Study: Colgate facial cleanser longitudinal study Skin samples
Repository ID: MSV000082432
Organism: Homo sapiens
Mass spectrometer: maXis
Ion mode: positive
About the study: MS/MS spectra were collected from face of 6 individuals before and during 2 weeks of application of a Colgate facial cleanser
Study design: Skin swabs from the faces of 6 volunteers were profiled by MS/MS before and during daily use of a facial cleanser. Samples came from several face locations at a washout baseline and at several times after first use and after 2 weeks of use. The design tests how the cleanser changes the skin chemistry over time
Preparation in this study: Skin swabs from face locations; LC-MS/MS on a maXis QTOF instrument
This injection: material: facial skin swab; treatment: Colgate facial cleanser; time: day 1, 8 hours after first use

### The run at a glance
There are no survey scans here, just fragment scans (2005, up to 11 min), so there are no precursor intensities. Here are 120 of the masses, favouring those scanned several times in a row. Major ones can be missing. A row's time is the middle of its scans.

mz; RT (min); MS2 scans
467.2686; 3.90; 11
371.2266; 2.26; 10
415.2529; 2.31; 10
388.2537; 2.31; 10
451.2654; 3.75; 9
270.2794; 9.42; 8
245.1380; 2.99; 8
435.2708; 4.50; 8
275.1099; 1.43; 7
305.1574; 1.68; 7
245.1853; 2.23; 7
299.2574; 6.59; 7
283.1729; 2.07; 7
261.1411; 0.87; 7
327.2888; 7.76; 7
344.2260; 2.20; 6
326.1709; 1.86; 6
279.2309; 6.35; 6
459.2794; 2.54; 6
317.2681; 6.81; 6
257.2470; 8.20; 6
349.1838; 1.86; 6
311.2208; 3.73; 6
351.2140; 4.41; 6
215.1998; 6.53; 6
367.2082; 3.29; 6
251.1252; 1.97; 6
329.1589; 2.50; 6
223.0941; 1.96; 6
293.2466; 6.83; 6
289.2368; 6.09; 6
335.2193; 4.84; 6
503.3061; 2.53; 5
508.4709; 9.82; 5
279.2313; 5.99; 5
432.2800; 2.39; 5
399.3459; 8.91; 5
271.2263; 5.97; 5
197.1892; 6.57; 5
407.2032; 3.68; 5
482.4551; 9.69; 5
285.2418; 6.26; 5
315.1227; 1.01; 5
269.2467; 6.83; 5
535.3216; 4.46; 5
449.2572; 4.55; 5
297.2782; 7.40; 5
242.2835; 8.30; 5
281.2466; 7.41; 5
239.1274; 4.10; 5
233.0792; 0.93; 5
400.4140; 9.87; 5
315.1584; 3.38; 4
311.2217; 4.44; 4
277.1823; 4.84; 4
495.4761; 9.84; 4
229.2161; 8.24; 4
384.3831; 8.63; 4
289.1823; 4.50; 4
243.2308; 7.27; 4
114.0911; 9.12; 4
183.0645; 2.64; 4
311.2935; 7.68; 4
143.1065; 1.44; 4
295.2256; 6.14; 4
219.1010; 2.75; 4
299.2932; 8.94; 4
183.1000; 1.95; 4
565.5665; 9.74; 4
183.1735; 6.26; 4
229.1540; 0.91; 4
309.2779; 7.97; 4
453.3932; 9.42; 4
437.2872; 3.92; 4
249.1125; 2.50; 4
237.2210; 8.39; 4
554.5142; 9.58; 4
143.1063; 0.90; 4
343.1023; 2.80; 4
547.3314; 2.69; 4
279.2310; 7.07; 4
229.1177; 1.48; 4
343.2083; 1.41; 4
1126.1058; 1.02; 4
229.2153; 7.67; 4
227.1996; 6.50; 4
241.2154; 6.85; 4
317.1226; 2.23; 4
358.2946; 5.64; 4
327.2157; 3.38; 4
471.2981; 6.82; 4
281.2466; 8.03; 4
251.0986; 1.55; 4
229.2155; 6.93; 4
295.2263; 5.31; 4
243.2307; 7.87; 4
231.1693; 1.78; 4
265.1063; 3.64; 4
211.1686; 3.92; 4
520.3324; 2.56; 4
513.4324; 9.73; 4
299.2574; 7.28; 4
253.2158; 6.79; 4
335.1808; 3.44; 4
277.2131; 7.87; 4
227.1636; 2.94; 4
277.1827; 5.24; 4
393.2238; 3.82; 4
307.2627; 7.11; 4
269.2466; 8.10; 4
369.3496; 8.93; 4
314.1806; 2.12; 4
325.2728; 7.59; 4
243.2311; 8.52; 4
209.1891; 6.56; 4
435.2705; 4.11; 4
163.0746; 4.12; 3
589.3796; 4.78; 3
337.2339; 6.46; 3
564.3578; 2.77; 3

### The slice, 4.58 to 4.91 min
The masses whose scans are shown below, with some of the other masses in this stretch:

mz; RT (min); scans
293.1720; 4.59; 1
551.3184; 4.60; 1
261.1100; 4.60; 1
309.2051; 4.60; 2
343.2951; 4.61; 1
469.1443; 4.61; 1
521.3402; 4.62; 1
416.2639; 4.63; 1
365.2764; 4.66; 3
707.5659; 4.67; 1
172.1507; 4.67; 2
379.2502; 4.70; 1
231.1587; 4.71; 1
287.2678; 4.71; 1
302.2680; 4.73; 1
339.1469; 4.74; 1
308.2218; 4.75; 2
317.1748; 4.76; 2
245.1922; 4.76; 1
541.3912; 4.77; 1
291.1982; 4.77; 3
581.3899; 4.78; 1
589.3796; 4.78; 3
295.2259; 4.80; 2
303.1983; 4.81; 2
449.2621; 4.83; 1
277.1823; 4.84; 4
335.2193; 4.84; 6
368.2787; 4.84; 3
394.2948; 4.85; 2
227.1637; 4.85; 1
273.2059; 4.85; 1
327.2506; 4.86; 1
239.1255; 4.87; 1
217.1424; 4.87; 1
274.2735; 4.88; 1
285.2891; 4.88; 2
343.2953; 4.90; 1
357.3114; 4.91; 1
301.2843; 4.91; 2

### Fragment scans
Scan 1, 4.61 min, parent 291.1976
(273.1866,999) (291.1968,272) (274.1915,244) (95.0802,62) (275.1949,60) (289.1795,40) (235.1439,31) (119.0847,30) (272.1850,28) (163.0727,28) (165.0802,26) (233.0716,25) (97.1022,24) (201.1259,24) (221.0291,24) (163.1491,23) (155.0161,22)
Best ion formula, uncertain: C18H27O3+. This scan alone may not settle the call.

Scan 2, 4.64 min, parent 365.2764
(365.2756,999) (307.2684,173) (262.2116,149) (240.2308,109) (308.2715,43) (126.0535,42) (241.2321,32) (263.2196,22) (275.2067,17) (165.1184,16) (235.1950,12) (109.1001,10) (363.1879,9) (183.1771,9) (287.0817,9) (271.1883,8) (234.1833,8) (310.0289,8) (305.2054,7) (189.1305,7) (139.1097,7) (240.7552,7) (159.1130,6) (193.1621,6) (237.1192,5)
The ion is C19H38N2NaO3+. (p = 0.95). Class: Carboxylic acids and derivatives. This scan alone may not settle the call.
Annotated peaks:
- 365.2756 precursor
- 305.2054 C17H30NaO3+
- 275.2067 C15H28N2NaO+
- 262.2116 C15H29NNaO+
- 240.2308 C15H30NO+
- 234.1833 C13H25NNaO+
- 126.0535 C6H8NO2+
- 109.1001 C8H13+

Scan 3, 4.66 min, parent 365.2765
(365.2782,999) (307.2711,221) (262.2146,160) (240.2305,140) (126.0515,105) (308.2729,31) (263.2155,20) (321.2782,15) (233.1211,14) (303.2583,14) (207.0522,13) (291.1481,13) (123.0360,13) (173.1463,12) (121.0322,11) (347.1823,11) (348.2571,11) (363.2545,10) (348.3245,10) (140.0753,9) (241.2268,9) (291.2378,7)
Tentatively Lauramidopropyl betaine, CCCCCCCCCCCC(=O)NCCC[N+](C)(C)CC(=O)[O-] or a related isomer (C19H38N2O3, [M+Na]+). This scan alone may not settle the call. (p = 0.57).
Annotated peaks:
- 365.2782 precursor
- 240.2305 C15H30NO+
- 126.0515 C4H9NNaO2+

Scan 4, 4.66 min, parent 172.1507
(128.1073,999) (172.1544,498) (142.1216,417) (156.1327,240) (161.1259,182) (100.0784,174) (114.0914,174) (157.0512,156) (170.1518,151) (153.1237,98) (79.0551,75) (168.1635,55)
Formula: undetermined. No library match.

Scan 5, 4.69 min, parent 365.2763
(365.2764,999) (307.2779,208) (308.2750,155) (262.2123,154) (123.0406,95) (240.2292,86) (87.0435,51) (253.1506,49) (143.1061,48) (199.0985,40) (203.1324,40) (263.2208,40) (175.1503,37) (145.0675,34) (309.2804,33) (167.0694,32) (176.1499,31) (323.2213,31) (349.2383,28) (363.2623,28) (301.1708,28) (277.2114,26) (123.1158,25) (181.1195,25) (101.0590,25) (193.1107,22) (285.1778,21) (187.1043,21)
Best ion formula, uncertain: C19H38N2NaO3+.

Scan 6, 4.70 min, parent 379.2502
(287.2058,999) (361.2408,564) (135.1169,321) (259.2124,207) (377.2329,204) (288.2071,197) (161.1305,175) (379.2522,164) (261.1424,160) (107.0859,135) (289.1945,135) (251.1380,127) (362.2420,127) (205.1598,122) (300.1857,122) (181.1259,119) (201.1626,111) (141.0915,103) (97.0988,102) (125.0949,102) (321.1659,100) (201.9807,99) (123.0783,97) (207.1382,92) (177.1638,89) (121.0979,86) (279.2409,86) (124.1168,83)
Best ion formula, uncertain: C22H35O5+. This scan alone may not settle the call.

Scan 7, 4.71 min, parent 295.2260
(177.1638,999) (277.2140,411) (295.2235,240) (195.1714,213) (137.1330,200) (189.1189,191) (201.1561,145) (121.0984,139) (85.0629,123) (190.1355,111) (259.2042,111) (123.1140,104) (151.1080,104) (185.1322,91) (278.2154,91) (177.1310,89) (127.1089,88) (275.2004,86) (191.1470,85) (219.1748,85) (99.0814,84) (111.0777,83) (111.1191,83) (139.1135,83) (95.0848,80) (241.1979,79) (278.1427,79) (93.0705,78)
The ion is C18H31O3+. (p = 0.98).
Annotated peaks:
- 295.2235 precursor
- 277.2140 C18H29O2+
- 259.2042 C18H27O+
- 219.1748 C15H23O+
- 177.1638 C13H21+
- 137.1330 C10H17+
- 99.0814 C6H11O+
- 95.0848 C7H11+
- 93.0705 C7H9+

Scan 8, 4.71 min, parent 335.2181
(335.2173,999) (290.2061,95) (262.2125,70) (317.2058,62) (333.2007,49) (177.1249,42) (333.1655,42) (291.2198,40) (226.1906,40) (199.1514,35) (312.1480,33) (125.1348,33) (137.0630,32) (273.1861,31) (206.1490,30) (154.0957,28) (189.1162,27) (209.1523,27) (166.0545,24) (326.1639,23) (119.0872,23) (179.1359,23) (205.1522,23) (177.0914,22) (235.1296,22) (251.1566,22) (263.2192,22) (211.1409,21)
Best ion formula, uncertain: C18H32NaO4+.

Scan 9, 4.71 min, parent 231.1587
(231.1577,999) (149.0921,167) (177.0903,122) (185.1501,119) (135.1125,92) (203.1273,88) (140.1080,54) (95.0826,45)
The ion is C12H23O4+. This scan alone may not settle the call.

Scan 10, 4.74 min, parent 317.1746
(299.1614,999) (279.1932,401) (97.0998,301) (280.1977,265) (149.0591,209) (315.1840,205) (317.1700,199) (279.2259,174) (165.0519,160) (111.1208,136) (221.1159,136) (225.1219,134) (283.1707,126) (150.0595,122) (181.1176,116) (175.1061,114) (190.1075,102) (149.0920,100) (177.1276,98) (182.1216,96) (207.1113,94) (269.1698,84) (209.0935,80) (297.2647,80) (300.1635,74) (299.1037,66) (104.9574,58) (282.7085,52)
C19H25O4+; most likely C19H24O4 as [M+H]+. No structure assigned.

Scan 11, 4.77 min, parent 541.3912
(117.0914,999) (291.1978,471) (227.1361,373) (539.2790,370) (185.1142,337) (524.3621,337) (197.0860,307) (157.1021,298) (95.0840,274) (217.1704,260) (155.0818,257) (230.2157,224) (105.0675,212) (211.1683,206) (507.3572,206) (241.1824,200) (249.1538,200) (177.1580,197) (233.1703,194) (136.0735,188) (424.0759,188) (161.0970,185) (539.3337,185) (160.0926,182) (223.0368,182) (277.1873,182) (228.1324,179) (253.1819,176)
The ion is C27H57O10+. This scan alone may not settle the call. Some main peaks are unassigned, so the spectrum may be mixed.

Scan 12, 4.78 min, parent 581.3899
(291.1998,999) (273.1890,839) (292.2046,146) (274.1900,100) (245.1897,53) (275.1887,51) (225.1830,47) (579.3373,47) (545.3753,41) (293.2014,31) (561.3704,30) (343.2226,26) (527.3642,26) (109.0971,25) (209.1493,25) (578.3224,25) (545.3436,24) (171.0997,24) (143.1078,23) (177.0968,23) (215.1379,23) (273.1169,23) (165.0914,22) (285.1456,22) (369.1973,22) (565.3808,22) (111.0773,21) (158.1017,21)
Best ion formula, uncertain: C30H61O6S2+. (p = 0.84).
Annotated peaks:
- 291.1998 C15H31O3S+
- 273.1890 C15H29O2S+
- 245.1897 C17H25O+
- 225.1830 C14H25O2+

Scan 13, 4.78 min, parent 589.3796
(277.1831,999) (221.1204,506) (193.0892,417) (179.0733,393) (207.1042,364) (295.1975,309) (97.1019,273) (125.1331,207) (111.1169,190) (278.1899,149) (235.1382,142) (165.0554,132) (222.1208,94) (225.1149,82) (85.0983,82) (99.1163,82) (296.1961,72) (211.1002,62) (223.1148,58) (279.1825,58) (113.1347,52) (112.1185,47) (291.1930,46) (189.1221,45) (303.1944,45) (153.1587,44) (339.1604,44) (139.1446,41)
The ion is C28H61O8S2+. (p = 0.96).
Annotated peaks:
- 303.1944 C19H27O3+
- 291.1930 C18H27O3+
- 279.1825 C14H31OS2+
- 277.1831 C14H29O3S+
- 225.1149 C9H21O4S+
- 223.1148 C13H19OS+
- 221.1204 C10H21O3S+
- 211.1002 C8H19O4S+
- 207.1042 C9H19O3S+
- 193.0892 C8H17O3S+
- 179.0733 C7H15O3S+
- 165.0554 C9H9O3+
- 125.1331 C9H17+
- 111.1169 C8H15+
- 99.1163 C7H15+
- 97.1019 C7H13+

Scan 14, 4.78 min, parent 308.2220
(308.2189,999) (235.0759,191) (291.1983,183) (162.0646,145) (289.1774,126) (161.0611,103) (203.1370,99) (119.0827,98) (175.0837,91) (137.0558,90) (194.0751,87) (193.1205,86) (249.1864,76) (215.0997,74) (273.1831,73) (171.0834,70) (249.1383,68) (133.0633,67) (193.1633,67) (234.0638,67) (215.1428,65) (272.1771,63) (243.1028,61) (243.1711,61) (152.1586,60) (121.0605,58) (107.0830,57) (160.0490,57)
Best ion formula, uncertain: C18H30NO3+.

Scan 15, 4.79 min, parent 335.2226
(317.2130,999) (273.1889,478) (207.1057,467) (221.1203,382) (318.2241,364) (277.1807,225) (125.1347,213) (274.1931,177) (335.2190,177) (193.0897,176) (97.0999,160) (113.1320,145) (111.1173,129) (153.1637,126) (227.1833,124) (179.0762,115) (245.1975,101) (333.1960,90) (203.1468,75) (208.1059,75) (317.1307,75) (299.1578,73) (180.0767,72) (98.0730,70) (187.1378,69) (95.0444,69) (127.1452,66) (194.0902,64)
Best ion formula, uncertain: C20H31O4+. This scan alone may not settle the call. Some main peaks are unassigned, so the spectrum may be mixed.

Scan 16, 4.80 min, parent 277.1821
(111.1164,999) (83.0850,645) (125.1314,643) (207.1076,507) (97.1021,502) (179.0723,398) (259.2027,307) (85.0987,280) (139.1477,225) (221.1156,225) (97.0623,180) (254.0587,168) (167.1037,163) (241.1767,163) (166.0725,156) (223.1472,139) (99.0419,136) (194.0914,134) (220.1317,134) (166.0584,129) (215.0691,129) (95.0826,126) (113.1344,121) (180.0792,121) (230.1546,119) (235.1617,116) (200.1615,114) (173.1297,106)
Low-mass fragments fit 139.1477 C10H19+, 125.1314 C9H17+, 111.1164 C8H15+, 97.1021 C7H13+, 83.0850 C6H11+. Formula candidates: C14H29O3S+, score 0.14. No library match.

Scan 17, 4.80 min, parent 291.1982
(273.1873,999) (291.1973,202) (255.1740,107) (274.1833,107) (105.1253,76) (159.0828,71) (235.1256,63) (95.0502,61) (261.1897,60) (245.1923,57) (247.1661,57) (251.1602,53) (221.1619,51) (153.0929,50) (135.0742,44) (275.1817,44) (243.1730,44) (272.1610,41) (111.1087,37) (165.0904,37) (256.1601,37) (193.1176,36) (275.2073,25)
C15H31O3S+; most likely C15H30O3S as [M+H]+. No structure assigned. This scan alone may not settle the call. (p = 0.72).
Annotated peaks:
- 291.1973 precursor
- 273.1873 C15H29O2S+
- 245.1923 C14H29OS+
- 159.0828 C8H15OS+
- 95.0502 C6H7O+

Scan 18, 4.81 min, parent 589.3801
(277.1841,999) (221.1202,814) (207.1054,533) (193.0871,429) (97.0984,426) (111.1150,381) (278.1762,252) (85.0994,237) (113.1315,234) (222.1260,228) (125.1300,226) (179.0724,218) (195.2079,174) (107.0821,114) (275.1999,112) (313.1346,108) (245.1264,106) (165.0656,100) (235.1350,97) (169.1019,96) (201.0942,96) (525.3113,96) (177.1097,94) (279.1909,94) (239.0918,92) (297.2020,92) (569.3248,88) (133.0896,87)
The ion is C28H61O8S2+. This scan alone may not settle the call. (p = 0.94).
Annotated peaks:
- 277.1841 C14H29O3S+
- 275.1999 C18H27O2+
- 235.1350 C11H23O3S+
- 221.1202 C10H21O3S+
- 207.1054 C9H19O3S+
- 201.0942 C10H17O2S+
- 193.0871 C8H17O3S+
- 179.0724 C7H15O3S+
- 169.1019 C13H13+
- 113.1315 C8H17+

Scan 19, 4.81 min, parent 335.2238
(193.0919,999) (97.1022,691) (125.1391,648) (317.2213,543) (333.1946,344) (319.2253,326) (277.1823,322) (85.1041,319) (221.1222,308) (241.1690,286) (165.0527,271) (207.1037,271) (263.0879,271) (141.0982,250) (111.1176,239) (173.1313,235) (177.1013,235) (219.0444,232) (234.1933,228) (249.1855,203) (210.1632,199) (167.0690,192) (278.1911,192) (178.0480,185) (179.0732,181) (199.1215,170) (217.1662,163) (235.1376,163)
Best ion formula, uncertain: C20H31O4+. This scan alone may not settle the call. Some main peaks are unassigned, so the spectrum may be mixed.

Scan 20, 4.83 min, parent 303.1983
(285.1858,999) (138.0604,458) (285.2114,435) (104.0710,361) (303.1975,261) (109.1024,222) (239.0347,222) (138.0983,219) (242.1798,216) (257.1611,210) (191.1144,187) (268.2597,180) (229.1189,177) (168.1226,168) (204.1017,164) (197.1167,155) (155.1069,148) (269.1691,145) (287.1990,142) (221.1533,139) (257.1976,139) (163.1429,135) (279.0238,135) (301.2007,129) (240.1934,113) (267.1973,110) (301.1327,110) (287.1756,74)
Mass differences fit H2O to 285.1858. Low-mass fragments fit 163.1429 C7H19N2O2+, 155.1069 C9H15O2+, 104.0710 C4H10NO2+. Formula: undetermined. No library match.

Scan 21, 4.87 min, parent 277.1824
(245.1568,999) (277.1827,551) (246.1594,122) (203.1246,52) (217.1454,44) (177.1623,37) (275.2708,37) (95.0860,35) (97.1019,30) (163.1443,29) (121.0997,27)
Best ion formula, uncertain: C14H29O3S+. This scan alone may not settle the call. (p = 0.88).
Annotated peaks:
- 277.1827 precursor
- 245.1568 C13H25O2S+

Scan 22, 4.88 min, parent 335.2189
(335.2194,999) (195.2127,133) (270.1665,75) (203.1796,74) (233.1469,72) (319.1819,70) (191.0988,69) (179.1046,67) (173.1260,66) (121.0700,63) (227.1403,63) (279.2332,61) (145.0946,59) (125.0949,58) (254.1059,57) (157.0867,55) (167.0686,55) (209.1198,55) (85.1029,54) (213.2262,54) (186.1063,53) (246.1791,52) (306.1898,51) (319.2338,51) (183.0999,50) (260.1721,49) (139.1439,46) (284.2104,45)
Best ion formula, uncertain: C20H31O4+. This scan alone may not settle the call.

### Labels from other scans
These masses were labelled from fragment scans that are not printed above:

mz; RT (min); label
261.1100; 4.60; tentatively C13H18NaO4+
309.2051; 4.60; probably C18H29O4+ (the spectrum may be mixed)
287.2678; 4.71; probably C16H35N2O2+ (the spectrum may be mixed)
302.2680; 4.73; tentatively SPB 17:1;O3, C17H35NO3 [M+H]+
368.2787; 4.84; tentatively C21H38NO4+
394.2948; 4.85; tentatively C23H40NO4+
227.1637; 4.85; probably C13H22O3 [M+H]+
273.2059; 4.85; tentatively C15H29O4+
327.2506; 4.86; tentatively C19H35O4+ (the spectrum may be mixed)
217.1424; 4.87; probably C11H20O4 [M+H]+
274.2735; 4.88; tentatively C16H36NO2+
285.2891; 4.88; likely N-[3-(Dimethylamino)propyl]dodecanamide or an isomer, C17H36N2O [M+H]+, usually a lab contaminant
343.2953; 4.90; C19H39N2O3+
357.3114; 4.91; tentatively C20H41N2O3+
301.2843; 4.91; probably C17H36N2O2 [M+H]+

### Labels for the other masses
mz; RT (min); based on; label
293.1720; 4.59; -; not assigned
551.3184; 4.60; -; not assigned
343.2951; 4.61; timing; probably [M+H]+ of the molecule that gives 365.2764 (tentatively Lauramidopropyl betaine or an isomer), usually a lab contaminant
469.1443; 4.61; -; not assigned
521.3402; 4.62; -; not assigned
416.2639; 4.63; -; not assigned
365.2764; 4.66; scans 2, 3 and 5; tentatively Lauramidopropyl betaine or an isomer, C19H38N2O3 [M+Na]+, usually a lab contaminant
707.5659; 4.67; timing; probably [2M+Na]+ of the molecule that gives 365.2764 (tentatively Lauramidopropyl betaine or an isomer), usually a lab contaminant
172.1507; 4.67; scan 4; not assigned
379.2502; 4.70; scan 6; tentatively C22H35O5+
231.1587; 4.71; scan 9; probably C12H23O4+
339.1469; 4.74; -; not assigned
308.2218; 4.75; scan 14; tentatively C18H30NO3+
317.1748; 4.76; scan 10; probably C19H24O4 [M+H]+
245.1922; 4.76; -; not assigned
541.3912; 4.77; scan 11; probably C27H57O10+ (the spectrum may be mixed)
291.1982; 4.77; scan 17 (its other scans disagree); probably C15H30O3S [M+H]+
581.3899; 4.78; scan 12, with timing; probably [2M+H]+ of the molecule that gives 291.1982 (C15H30O3S)
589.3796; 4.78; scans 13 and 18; C28H61O8S2+
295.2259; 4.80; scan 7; C18H31O3+
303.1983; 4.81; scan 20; not assigned
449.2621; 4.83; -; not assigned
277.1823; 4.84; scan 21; tentatively C14H29O3S+
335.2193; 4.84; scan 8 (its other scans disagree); tentatively C18H32NaO4+
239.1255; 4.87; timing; probably [M+Na]+ of the molecule that gives 217.1424 (C11H20O4)

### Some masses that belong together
- At 4.66 min, 3 masses probably come from one molecule, tentatively Lauramidopropyl betaine or an isomer (C19H38N2O3), usually a lab contaminant: 365.2764 [M+Na]+, 343.2951 [M+H]+ and 707.5659 [2M+Na]+.
- At 4.77 min, 2 masses probably come from one molecule, C15H30O3S: 291.1982 [M+H]+ and 581.3899 [2M+H]+.
- At 4.87 min, 2 masses probably come from one molecule, C11H20O4: 217.1424 [M+H]+ and 239.1255 [M+Na]+.